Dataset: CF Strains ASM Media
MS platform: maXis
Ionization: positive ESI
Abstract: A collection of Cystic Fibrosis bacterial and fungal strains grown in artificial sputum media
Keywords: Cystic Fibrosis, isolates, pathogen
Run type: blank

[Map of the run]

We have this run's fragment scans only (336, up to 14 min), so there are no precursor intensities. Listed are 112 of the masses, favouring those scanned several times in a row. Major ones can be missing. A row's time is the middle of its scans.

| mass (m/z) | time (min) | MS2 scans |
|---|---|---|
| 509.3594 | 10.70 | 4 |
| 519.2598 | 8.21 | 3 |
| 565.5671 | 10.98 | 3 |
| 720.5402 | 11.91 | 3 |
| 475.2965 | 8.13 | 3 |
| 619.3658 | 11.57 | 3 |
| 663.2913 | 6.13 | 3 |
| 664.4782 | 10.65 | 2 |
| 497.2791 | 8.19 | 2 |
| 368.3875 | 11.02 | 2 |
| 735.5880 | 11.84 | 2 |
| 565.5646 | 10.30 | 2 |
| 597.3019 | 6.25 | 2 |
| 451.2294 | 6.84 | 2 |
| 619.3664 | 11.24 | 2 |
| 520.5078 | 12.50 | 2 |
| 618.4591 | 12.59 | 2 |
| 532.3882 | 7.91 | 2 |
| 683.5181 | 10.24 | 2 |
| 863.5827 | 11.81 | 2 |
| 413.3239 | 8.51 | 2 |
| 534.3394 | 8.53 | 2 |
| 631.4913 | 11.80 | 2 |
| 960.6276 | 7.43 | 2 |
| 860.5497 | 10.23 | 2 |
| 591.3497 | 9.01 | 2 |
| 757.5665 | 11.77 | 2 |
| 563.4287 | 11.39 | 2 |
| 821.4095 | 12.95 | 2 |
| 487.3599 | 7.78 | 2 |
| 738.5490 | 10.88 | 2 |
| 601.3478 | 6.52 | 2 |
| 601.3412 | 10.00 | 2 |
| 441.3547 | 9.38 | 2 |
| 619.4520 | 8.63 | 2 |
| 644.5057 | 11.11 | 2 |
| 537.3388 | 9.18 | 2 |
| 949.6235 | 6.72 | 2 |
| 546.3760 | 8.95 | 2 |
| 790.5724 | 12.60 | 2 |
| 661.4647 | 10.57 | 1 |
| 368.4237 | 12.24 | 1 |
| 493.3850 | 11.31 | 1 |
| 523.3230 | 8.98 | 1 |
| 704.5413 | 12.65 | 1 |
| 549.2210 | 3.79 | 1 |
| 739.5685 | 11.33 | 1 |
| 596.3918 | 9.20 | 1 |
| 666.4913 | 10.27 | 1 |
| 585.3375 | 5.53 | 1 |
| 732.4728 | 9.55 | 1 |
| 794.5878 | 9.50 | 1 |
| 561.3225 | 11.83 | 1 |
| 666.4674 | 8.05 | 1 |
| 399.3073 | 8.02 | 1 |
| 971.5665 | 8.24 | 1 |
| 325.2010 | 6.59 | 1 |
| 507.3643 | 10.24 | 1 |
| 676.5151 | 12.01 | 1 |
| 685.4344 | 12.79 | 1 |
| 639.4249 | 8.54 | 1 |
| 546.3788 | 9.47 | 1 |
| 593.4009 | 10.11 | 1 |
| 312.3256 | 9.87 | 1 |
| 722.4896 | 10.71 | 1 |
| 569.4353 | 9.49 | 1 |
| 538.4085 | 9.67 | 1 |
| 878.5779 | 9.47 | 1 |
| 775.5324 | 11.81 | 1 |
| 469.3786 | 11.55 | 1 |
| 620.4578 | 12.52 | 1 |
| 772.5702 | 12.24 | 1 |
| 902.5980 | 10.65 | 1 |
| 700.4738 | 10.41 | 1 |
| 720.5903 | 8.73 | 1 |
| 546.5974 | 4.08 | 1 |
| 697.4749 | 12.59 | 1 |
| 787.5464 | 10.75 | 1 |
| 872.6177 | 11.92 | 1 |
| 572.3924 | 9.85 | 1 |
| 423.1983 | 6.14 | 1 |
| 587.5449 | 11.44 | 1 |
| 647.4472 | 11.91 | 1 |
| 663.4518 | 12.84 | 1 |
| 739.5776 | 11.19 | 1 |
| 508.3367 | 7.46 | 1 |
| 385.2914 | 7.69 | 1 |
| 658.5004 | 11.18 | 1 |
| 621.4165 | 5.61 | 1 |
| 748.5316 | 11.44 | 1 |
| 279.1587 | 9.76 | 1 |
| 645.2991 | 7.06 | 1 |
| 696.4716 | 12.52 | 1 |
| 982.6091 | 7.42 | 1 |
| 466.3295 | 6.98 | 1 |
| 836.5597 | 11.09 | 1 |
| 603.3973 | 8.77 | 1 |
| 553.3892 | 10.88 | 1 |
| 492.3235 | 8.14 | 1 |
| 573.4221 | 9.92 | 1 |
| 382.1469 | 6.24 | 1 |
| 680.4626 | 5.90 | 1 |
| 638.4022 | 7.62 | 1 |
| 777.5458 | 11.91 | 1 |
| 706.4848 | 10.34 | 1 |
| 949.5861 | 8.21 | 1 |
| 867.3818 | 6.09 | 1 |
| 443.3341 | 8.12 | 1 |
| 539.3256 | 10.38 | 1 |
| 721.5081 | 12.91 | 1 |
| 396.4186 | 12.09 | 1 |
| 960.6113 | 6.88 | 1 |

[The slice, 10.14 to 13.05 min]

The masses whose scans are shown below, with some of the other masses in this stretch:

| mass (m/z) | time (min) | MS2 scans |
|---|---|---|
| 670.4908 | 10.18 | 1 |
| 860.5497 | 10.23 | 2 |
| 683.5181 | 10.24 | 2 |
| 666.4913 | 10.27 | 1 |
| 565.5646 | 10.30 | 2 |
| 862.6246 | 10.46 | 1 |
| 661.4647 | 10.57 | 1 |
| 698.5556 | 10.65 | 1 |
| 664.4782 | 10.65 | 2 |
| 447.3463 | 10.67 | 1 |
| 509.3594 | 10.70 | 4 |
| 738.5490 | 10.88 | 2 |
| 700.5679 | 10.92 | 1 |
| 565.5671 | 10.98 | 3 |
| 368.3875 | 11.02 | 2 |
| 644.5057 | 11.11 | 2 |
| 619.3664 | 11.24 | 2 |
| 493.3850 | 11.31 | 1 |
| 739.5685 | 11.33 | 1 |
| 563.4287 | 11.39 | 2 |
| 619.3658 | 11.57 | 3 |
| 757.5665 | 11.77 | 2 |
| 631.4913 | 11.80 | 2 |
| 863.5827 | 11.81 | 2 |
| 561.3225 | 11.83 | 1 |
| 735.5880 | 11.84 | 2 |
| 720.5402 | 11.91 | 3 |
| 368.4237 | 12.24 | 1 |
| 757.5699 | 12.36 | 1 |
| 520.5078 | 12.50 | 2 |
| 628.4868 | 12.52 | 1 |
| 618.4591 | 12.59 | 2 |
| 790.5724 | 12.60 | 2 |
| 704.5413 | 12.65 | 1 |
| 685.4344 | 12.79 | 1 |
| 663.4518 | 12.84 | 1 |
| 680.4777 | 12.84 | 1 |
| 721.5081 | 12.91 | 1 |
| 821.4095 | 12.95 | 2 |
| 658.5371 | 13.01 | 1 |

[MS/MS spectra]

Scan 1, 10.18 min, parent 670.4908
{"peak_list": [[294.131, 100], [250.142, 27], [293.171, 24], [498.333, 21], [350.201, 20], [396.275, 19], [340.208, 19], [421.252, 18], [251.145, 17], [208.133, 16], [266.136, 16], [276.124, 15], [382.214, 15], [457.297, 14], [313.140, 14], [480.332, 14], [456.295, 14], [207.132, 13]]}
No formula scored well. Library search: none.

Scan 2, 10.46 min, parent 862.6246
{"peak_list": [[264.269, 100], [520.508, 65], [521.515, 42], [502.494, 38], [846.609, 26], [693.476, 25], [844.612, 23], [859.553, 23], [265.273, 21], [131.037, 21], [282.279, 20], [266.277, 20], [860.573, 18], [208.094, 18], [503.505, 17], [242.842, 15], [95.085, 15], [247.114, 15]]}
Likely formula C46H87NO13 ([M+H]+, ion C46H88NO13+). Class: Sphingolipids.
Peak assignments:
  m/z 95.085 C7H11+
  m/z 247.114 C18H15O+
  m/z 264.269 C18H34N+
  m/z 282.279 C18H36NO+
  m/z 502.494 C34H64NO+
  m/z 520.508 C34H66NO2+
  m/z 693.476 C36H69O12+
  m/z 844.612 C46H86NO12+

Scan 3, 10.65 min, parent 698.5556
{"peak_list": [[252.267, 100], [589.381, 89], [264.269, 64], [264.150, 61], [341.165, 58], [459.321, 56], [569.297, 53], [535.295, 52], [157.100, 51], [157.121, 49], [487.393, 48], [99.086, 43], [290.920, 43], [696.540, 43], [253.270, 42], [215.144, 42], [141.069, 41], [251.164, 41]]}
Level 3: HexCer 18:1;O2/16:1 | C40H75NO8 | [M+H]+.
Peak assignments:
  m/z 141.069 C11H9+
  m/z 215.144 C15H19O+
  m/z 251.164 C15H23O3+
  m/z 252.267 C17H34N+
  m/z 264.269 C18H34N+

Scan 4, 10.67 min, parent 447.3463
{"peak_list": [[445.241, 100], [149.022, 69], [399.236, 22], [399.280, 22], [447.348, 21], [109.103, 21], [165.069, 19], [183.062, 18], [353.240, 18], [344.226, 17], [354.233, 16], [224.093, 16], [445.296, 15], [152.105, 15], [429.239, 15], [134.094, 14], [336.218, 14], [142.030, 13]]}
Ion formula probably C28H47O4+. Much of the strong signal is not assigned to this ion.

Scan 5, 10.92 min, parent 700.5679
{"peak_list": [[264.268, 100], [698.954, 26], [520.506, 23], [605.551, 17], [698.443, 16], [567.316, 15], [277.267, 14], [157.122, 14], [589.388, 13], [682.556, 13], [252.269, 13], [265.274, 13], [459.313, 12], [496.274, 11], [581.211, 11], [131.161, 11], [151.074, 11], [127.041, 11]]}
Likely formula C40H77NO8 ([M+H]+, ion C40H78NO8+). A better scan would help confirm this.
Peak assignments:
  m/z 157.122 C9H17O2+
  m/z 252.269 C17H34N+
  m/z 264.268 C18H34N+
  m/z 520.506 C34H66NO2+
  m/z 605.551 C39H73O4+
  m/z 682.556 C40H76NO7+

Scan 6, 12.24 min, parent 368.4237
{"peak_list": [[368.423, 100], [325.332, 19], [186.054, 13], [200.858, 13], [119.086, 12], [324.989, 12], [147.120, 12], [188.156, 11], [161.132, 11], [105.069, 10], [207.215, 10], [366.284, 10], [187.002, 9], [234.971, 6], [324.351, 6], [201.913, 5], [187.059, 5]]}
Ion formula probably C25H54N+. A better scan would help confirm this.

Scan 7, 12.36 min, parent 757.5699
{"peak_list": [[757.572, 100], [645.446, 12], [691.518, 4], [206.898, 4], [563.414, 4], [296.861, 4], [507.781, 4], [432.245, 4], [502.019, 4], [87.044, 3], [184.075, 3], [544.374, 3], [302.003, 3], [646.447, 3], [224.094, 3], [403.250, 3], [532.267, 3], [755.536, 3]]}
Small ions: 87.044 C4H7O2+. No formula scored well. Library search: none.

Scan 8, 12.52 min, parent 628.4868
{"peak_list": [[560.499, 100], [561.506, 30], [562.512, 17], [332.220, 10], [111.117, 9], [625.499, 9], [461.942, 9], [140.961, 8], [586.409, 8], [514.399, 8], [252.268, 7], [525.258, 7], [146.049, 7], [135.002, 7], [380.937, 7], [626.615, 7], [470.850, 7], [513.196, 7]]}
Small ions: 111.117 C8H15+. No formula scored well. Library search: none.

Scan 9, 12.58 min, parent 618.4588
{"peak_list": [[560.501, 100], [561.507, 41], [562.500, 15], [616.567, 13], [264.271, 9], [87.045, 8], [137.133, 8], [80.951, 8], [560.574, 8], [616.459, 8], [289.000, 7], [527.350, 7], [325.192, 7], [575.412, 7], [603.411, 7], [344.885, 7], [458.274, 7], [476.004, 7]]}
Small ions: 137.133 C10H17+, 87.045 C4H7O2+. No formula scored well. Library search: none.

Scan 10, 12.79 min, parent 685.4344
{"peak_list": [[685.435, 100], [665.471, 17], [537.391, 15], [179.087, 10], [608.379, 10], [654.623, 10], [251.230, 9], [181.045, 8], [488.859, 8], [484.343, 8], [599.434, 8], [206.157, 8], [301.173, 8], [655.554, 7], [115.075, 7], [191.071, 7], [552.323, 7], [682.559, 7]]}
Ion formula C42H63NaO4P+; adduct and structure open. Another ion of the same compound would help confirm this.

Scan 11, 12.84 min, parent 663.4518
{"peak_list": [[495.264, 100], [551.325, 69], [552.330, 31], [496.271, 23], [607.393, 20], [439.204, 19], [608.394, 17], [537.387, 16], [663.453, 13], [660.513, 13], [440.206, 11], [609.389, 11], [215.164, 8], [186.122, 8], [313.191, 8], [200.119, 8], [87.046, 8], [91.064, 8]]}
Tentatively Tris(2,4-di-tert-butylphenyl)phosphate, CC(C)(C)c1ccc(OP(=O)(Oc2ccc(C(C)(C)C)cc2C(C)(C)C)Oc2ccc(C(C)(C)C)cc2C(C)(C)C)c(C(C)(C)C)c1 or a related isomer (C42H63O4P, [M+H]+).
Candidates for C42H63O4P [M+H]+, with the chance of each:
  Tris(2,4-di-tert-butylphenyl)phosphate, CC(C)(C)c1ccc(OP(=O)(Oc2ccc(C(C)(C)C)cc2C(C)(C)C)Oc2ccc(C(C)(C)C)cc2C(C)(C)C)c(C(C)(C)C)c1 (0.43)
  tris(2,6-ditert-butylphenyl) phosphate, CC(C)(C)c1cccc(C(C)(C)C)c1OP(=O)(Oc1c(C(C)(C)C)cccc1C(C)(C)C)Oc1c(C(C)(C)C)cccc1C(C)(C)C (0.05)
  tris(2,5-ditert-butylphenyl) phosphate, CC(C)(C)c1ccc(C(C)(C)C)c(OP(=O)(Oc2cc(C(C)(C)C)ccc2C(C)(C)C)Oc2cc(C(C)(C)C)ccc2C(C)(C)C)c1 (0.03)
  something else (0.49)
Peak assignments:
  m/z 313.191 C17H30O3P+
  m/z 439.204 C26H32O4P+
  m/z 495.264 C30H40O4P+
  m/z 551.325 C34H48O4P+
  m/z 607.393 C38H56O4P+
  m/z 663.453 C42H64O4P+ precursor

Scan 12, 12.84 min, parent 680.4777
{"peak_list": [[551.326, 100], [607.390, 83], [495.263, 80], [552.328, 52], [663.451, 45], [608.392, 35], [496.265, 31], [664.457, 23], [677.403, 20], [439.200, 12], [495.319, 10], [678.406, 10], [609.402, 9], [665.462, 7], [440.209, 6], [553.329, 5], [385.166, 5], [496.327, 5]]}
Elutes with scan 11, and together they fit one molecule, C42H63O4P, as [M+H]+ there and [M+NH4]+ here. The ion is then C42H67NO4P+.
Peak assignments:
  m/z 439.200 C26H32O4P+
  m/z 495.263 C30H40O4P+
  m/z 551.326 C34H48O4P+
  m/z 552.328 C33H47NO4P+
  m/z 607.390 C38H56O4P+
  m/z 609.402 C38H58O4P+
  m/z 663.451 C42H64O4P+

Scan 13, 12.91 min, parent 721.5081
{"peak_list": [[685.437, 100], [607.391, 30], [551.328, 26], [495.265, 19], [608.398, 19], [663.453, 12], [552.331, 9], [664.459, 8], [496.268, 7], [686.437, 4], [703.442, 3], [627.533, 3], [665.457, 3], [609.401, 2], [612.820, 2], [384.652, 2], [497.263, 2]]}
Ion formula probably C44H70N2O4P+. Another ion of the same compound would help confirm this.
Peak assignments:
  m/z 495.265 C30H40O4P+
  m/z 551.328 C34H48O4P+
  m/z 607.391 C38H56O4P+
  m/z 663.453 C42H64O4P+

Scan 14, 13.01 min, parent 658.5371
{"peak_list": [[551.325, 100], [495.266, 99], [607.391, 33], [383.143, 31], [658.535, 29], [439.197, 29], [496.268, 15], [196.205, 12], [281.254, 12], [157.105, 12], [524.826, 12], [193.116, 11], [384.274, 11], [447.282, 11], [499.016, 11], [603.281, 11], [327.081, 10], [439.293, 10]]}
Ion formula probably C41H72NO5+. Much of the strong signal is not assigned to this ion.

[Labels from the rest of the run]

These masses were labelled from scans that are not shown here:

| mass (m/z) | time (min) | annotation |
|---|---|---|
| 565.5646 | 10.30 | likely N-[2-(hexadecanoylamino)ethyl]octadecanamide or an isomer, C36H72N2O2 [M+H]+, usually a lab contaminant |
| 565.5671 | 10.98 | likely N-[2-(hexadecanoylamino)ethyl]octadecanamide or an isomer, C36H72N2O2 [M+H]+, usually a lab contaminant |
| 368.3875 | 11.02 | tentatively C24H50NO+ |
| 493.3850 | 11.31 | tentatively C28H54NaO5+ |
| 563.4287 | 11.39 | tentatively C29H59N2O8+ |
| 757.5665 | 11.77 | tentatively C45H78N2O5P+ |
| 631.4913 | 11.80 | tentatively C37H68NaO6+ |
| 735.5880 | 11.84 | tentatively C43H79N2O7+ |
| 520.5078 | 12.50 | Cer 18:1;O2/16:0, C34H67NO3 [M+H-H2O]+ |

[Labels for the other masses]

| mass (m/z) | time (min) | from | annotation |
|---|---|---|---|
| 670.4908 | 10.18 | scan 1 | unassigned |
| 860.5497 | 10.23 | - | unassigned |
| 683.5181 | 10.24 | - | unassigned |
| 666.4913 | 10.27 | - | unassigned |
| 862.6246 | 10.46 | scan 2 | probably C46H87NO13 [M+H]+ |
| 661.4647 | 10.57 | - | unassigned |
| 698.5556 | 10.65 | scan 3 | HexCer 18:1;O2/16:1, C40H75NO8 [M+H]+ |
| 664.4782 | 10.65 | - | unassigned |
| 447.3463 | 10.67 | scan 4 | tentatively C28H47O4+ (the spectrum may be mixed) |
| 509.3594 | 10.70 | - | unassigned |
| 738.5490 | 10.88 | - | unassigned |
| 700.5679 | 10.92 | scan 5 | probably C40H77NO8 [M+H]+ |
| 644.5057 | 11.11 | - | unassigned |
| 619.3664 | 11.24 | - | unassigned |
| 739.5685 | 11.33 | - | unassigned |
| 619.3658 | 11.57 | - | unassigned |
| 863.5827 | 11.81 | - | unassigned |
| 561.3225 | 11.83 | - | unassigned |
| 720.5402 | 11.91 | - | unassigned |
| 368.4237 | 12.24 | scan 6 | tentatively C25H54N+ |
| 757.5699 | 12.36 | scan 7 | unassigned |
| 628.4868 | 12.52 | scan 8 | unassigned |
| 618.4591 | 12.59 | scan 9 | unassigned |
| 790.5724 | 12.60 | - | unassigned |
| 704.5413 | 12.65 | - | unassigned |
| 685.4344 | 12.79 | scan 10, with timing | probably [M+Na]+ of the molecule that gives 663.4518 (tentatively Tris(2,4-di-tert-butylphenyl)phosphate or an isomer), usually a lab contaminant |
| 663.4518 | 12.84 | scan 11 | tentatively Tris(2,4-di-tert-butylphenyl)phosphate or an isomer, C42H63O4P [M+H]+, usually a lab contaminant |
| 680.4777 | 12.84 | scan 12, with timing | probably [M+NH4]+ of the molecule that gives 663.4518 (tentatively Tris(2,4-di-tert-butylphenyl)phosphate or an isomer), usually a lab contaminant |
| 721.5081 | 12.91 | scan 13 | tentatively C44H70N2O4P+ |
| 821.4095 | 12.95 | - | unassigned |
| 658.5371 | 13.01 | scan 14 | tentatively C41H72NO5+ (the spectrum may be mixed) |

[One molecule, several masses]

- At 12.84 min, 3 masses probably come from one molecule, tentatively Tris(2,4-di-tert-butylphenyl)phosphate or an isomer (C42H63O4P), usually a lab contaminant: 663.4518 [M+H]+, 685.4344 [M+Na]+ and 680.4777 [M+NH4]+.